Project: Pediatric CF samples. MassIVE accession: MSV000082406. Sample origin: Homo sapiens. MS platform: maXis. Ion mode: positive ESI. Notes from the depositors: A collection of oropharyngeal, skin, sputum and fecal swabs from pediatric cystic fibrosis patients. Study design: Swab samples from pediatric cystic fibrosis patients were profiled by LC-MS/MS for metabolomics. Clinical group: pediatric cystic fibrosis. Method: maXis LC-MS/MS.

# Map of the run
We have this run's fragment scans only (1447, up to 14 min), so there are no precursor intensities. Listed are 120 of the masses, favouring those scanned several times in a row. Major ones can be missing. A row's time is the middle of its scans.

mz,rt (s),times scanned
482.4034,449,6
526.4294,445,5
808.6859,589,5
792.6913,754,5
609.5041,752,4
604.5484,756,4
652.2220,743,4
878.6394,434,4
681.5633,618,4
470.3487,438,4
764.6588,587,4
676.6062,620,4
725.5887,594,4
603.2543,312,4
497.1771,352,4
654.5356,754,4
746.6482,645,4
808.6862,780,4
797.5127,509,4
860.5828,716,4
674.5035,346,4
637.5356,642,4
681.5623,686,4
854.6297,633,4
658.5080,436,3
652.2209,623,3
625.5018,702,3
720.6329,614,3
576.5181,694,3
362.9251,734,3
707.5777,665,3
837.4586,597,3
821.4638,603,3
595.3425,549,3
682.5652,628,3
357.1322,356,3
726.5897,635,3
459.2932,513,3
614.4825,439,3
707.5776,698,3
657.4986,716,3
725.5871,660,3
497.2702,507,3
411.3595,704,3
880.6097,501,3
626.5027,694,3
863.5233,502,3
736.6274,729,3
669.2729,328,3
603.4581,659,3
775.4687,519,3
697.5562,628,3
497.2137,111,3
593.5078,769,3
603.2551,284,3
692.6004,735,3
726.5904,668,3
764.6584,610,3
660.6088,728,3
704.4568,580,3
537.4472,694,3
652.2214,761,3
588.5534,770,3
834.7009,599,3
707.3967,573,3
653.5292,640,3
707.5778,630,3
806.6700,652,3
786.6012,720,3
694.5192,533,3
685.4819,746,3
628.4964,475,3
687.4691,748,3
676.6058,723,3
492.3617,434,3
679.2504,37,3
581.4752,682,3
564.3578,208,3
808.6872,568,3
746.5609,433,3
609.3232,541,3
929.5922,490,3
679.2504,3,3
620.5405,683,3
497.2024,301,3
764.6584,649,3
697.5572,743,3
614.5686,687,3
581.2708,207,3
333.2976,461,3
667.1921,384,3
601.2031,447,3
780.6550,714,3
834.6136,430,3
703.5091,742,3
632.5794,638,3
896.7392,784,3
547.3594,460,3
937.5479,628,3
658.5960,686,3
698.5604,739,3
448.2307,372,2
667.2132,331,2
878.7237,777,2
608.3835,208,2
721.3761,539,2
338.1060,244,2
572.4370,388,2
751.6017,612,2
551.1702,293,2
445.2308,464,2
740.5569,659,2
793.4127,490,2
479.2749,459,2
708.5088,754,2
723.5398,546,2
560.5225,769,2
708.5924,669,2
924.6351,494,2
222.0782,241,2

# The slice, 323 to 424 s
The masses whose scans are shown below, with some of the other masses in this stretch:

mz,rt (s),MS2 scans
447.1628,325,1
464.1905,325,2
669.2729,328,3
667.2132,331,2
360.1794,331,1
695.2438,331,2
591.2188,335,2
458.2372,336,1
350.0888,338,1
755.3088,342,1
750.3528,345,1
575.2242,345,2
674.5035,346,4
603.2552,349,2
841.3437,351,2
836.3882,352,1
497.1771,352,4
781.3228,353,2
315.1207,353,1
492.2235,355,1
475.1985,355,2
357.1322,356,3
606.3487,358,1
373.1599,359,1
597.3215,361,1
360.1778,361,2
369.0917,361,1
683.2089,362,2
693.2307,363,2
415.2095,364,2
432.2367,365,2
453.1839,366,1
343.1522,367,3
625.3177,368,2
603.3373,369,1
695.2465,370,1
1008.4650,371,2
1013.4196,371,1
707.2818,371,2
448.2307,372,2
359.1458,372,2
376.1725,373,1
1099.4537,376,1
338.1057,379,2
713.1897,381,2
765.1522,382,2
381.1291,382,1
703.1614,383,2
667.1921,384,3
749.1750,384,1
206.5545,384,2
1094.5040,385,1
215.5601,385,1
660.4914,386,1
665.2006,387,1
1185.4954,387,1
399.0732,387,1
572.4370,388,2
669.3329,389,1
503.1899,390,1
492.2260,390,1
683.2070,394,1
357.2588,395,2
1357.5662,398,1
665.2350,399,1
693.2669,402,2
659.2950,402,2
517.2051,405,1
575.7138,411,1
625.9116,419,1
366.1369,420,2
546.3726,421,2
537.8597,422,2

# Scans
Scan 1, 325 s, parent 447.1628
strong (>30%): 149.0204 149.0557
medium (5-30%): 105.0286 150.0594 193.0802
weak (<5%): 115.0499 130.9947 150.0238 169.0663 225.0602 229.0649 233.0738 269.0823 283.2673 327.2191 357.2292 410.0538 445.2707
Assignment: Tentative composition C23H27O9+. Another ion of the same compound would help confirm this. Much of the strong signal is not assigned to this ion.

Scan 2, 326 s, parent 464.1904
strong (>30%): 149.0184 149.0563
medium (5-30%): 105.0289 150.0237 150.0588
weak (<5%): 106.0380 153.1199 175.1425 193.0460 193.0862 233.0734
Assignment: The ion is C23H30NO9+. A better scan would help confirm this. Much of the strong signal is not assigned to this ion.

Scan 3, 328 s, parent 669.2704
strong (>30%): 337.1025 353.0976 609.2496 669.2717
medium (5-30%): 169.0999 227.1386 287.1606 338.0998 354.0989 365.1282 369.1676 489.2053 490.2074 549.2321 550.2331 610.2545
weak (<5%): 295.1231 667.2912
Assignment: Tentative composition C30H46NaO15+.
Peak assignments:
169.0999 C13H13+
287.1606 C16H24NaO3+
338.0998 C16H18O8+•
369.1676 C20H26NaO5+
549.2321 C28H37O11+
609.2496 C28H42NaO13+ (loss of C2H4O2)
669.2717 C30H46NaO15+ (precursor)

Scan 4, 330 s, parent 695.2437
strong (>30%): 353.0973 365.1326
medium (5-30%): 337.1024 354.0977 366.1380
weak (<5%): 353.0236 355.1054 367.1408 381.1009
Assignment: Candidate ion formulas, none certain: C35H39N2O13+, score 0.08. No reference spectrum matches.

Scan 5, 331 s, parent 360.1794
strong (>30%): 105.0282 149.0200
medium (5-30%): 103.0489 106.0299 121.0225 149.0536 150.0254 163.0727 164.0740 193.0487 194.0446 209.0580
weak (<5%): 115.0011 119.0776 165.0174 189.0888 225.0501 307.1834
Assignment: Tentative composition C20H26NO5+. Much of the strong signal is not assigned to this ion.

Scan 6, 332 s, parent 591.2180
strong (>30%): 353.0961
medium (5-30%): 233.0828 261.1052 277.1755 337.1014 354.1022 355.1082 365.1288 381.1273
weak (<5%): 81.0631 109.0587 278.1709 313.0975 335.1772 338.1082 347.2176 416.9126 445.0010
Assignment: Tentative composition C31H36NaO10+. A better scan would help confirm this.

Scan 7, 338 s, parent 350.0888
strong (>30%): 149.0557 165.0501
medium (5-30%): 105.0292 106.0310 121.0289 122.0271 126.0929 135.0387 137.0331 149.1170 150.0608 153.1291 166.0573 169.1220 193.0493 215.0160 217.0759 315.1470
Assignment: By mass alone: 169.1220 C10H17O2+, 149.1170 C7H17O3+. Formula: undetermined. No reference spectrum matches.

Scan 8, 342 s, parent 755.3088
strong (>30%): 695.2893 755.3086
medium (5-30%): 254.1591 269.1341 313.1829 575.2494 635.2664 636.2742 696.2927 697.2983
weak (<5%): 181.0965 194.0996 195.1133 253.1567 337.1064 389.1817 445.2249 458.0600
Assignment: Tentative composition C34H52NaO17+.
Peak assignments:
269.1341 C12H22NaO5+
337.1064 C20H17O5+
445.2249 C18H37O12+
575.2494 C21H44NaO16+
755.3086 C34H52NaO17+ (precursor)

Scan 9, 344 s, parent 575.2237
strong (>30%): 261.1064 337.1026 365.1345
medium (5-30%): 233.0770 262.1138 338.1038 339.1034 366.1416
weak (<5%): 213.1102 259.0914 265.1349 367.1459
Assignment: Likely formula C31H36O9 ([M+Na]+, ion C31H36NaO9+).
Peak assignments:
233.0770 C11H14NaO4+
337.1026 C18H18NaO5+
339.1034 C14H20NaO8+
365.1345 C20H22NaO5+

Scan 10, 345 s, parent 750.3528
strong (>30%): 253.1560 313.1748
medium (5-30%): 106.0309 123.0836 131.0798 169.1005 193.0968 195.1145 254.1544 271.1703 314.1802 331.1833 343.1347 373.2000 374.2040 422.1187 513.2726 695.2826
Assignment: Tentative composition C34H56NO17+. Another ion of the same compound would help confirm this.

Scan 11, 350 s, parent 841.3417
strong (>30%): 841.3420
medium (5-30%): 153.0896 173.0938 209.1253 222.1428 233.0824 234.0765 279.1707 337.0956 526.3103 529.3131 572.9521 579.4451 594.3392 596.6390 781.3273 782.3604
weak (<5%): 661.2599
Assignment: Tentative composition C38H58NaO19+. A better scan would help confirm this.

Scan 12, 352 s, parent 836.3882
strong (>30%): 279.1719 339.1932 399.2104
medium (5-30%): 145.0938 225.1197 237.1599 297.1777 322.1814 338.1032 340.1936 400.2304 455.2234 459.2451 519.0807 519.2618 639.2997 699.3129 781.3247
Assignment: Tentative composition C38H62NO19+. Another ion of the same compound would help confirm this.
Peak assignments:
339.1932 C22H27O3+
399.2104 C31H27+
400.2304 C20H34NO7+
455.2234 C33H29NO+•
459.2451 C22H37NO9+•
519.0807 C16H23O19+
519.2618 C21H43O14+
639.2997 C32H47O13+

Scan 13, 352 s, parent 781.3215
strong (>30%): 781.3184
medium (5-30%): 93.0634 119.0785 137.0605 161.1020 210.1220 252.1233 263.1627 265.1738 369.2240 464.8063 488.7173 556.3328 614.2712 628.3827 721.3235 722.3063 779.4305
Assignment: Tentative composition C36H54NaO17+. A better scan would help confirm this.

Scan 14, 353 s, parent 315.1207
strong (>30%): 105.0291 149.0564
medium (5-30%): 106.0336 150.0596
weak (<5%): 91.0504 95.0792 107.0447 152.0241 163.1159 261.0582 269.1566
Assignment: The ion is C18H19O5+. A better scan would help confirm this. Much of the strong signal is not assigned to this ion.

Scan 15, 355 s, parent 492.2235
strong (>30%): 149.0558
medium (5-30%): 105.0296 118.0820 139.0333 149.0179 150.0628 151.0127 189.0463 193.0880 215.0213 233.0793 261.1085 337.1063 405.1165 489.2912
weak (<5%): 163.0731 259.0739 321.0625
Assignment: Tentative composition C25H34NO9+. A better scan would help confirm this. Much of the strong signal is not assigned to this ion.

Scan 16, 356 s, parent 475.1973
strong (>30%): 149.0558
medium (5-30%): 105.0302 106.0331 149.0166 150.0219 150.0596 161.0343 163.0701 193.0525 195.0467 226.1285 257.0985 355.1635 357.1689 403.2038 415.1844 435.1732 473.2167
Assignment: Tentative composition C26H27N4O5+. A better scan would help confirm this.
Peak assignments:
149.0558 C4H9N2O4+
161.0343 C8H5N2O2+
163.0701 C5H11N2O4+
355.1635 C20H23N2O4+

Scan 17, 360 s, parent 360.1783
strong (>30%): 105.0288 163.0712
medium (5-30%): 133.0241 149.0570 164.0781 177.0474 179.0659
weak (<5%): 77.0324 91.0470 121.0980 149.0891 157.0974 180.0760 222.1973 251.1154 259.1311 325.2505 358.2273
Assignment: Tentative composition C20H26NO5+. A better scan would help confirm this. Much of the strong signal is not assigned to this ion.

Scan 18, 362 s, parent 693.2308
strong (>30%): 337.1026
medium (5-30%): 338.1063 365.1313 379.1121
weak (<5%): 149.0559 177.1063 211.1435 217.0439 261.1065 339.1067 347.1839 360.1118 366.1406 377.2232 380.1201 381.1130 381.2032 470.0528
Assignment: Tentative composition C31H42NaO16+. A better scan would help confirm this.
Peak assignments:
337.1026 C18H18NaO5+
365.1313 C29H17+

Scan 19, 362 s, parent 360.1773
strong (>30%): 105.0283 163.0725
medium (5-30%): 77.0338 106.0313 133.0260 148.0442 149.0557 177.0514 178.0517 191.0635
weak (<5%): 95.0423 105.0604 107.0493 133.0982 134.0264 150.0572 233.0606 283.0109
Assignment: The ion is C20H26NO5+. A better scan would help confirm this. Much of the strong signal is not assigned to this ion.

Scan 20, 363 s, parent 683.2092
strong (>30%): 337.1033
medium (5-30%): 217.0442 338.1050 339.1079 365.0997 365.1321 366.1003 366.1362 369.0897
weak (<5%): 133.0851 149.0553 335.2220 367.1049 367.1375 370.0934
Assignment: Candidate ion formulas, none certain: C24H40N2NaO19+, score 0.08. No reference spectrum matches.

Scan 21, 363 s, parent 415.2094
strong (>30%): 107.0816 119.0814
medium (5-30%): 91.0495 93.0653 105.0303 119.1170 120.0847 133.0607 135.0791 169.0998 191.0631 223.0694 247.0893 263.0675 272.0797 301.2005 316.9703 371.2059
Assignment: Tentative composition C22H32NaO6+. Much of the strong signal is not assigned to this ion.

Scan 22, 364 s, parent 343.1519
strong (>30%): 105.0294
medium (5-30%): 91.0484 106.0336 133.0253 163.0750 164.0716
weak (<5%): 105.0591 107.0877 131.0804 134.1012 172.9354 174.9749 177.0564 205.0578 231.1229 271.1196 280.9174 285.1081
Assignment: Tentative composition C20H23O5+. Much of the strong signal is not assigned to this ion.

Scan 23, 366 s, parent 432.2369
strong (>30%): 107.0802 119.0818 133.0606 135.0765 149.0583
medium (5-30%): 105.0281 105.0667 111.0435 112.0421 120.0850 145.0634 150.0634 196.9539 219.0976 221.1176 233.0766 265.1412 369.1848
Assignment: The ion is C24H34NO6+. Much of the strong signal is not assigned to this ion.

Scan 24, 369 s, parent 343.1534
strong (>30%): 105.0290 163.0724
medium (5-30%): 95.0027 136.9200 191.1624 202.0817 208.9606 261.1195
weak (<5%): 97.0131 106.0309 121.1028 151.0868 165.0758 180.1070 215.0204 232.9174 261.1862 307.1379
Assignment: The ion is C20H23O5+. Much of the strong signal is not assigned to this ion.

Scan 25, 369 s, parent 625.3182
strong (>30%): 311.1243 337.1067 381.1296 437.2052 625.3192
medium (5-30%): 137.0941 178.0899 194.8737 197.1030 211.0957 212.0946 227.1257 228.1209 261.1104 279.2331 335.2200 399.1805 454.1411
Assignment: Tentative composition C30H50NaO12+. A better scan would help confirm this.

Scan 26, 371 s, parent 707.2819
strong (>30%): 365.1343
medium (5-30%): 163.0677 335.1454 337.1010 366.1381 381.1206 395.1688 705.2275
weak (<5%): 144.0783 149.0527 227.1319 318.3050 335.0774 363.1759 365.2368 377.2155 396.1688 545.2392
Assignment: Tentative composition C40H44NaO10+. A better scan would help confirm this.
Peak assignments:
335.1454 C16H24NaO6+
363.1759 C18H28NaO6+
365.1343 C20H22NaO5+
395.1688 C20H27O8+
545.2392 C29H37O10+

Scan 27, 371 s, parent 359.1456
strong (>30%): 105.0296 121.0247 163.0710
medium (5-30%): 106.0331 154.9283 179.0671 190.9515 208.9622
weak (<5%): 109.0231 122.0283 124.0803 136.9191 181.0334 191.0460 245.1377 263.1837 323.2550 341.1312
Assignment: The ion is C20H23O6+. A better scan would help confirm this. Much of the strong signal is not assigned to this ion.

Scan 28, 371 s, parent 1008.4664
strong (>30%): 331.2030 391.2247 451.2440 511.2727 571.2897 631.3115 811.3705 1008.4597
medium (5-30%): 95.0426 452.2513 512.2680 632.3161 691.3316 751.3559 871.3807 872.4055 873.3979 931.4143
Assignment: Tentative composition C46H74NO23+. Another ion of the same compound would help confirm this.
Peak assignments:
331.2030 C24H27O+
391.2247 C26H31O3+
511.2727 C23H43O12+
512.2680 C22H42NO12+
571.2897 C32H43O9+
631.3115 C34H47O11+
632.3161 C34H48O11+•
691.3316 C36H51O13+
751.3559 C31H59O20+
811.3705 C40H59O17+
931.4143 C44H67O21+ (loss of C2H7NO2)
1008.4597 C46H74NO23+ (precursor)

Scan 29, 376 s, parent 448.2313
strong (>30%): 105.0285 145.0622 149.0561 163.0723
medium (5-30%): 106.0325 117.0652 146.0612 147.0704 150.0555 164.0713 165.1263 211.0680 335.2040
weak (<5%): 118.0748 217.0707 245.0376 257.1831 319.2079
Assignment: Tentative composition C24H34NO7+. Another ion of the same compound would help confirm this. Much of the strong signal is not assigned to this ion.

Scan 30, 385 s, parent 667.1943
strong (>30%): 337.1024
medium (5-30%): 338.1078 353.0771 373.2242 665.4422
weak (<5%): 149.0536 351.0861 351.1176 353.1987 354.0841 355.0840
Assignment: Candidate ion formulas, none certain: C29H35N2O16+, score 0.12. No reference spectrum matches.

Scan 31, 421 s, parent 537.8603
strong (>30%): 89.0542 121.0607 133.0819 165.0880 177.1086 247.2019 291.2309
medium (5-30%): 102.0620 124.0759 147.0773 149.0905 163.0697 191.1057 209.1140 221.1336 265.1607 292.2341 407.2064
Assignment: By mass alone: 124.0759 C7H10NO+. Formula: undetermined. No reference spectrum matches.

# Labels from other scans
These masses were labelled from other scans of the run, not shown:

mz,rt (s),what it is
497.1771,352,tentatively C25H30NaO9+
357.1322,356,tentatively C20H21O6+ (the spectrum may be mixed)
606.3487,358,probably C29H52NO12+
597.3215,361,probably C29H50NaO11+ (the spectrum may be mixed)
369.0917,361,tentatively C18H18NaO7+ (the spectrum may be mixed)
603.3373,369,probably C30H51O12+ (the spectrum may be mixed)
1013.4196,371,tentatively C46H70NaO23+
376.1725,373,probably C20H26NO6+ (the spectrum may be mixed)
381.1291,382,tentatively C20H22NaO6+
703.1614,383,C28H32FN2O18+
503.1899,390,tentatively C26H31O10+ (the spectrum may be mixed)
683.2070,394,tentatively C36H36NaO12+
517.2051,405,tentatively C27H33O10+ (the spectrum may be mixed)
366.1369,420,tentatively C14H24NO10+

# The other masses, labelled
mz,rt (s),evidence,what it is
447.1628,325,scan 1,tentatively C23H27O9+ (the spectrum may be mixed)
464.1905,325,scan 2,probably C23H30NO9+ (the spectrum may be mixed)
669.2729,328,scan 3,tentatively C30H46NaO15+
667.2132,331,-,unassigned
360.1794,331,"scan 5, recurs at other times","tentatively C20H26NO5+ (the spectrum may be mixed) (perhaps background, or a peak's tail)"
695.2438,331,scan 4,unassigned
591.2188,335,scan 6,tentatively C31H36NaO10+
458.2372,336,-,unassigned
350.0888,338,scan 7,unassigned
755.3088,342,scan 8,tentatively C34H52NaO17+
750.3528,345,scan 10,tentatively C34H56NO17+
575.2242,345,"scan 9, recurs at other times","probably C31H36O9 [M+Na]+ (perhaps background, or a peak's tail)"
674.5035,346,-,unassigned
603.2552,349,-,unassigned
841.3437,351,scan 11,tentatively C38H58NaO19+
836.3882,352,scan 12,tentatively C38H62NO19+
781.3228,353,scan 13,tentatively C36H54NaO17+
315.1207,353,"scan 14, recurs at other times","probably C18H19O5+ (the spectrum may be mixed) (perhaps background, or a peak's tail)"
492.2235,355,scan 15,tentatively C25H34NO9+ (the spectrum may be mixed)
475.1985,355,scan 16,tentatively C26H27N4O5+
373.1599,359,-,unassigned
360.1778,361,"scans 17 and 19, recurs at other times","tentatively C20H26NO5+ (the spectrum may be mixed) (perhaps background, or a peak's tail)"
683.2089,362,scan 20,unassigned
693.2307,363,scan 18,tentatively C31H42NaO16+
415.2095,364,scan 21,tentatively C22H32NaO6+ (the spectrum may be mixed)
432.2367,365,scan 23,probably C24H34NO6+ (the spectrum may be mixed)
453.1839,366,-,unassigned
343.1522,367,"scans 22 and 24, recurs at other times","tentatively C20H23O5+ (the spectrum may be mixed) (perhaps background, or a peak's tail)"
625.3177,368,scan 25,tentatively C30H50NaO12+
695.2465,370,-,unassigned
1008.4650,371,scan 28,tentatively C46H74NO23+
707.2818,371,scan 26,tentatively C40H44NaO10+
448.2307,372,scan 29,tentatively C24H34NO7+ (the spectrum may be mixed)
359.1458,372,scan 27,probably C20H23O6+ (the spectrum may be mixed)
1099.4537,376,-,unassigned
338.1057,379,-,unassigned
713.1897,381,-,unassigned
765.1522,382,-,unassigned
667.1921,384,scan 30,unassigned
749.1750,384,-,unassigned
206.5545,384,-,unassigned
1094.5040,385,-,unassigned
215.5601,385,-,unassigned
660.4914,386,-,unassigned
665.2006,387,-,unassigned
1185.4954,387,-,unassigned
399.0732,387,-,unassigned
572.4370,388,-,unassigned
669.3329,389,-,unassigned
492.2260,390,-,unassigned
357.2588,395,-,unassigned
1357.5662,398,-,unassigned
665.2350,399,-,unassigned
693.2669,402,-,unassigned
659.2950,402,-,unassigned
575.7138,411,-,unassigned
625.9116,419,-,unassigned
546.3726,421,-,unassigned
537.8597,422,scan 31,unassigned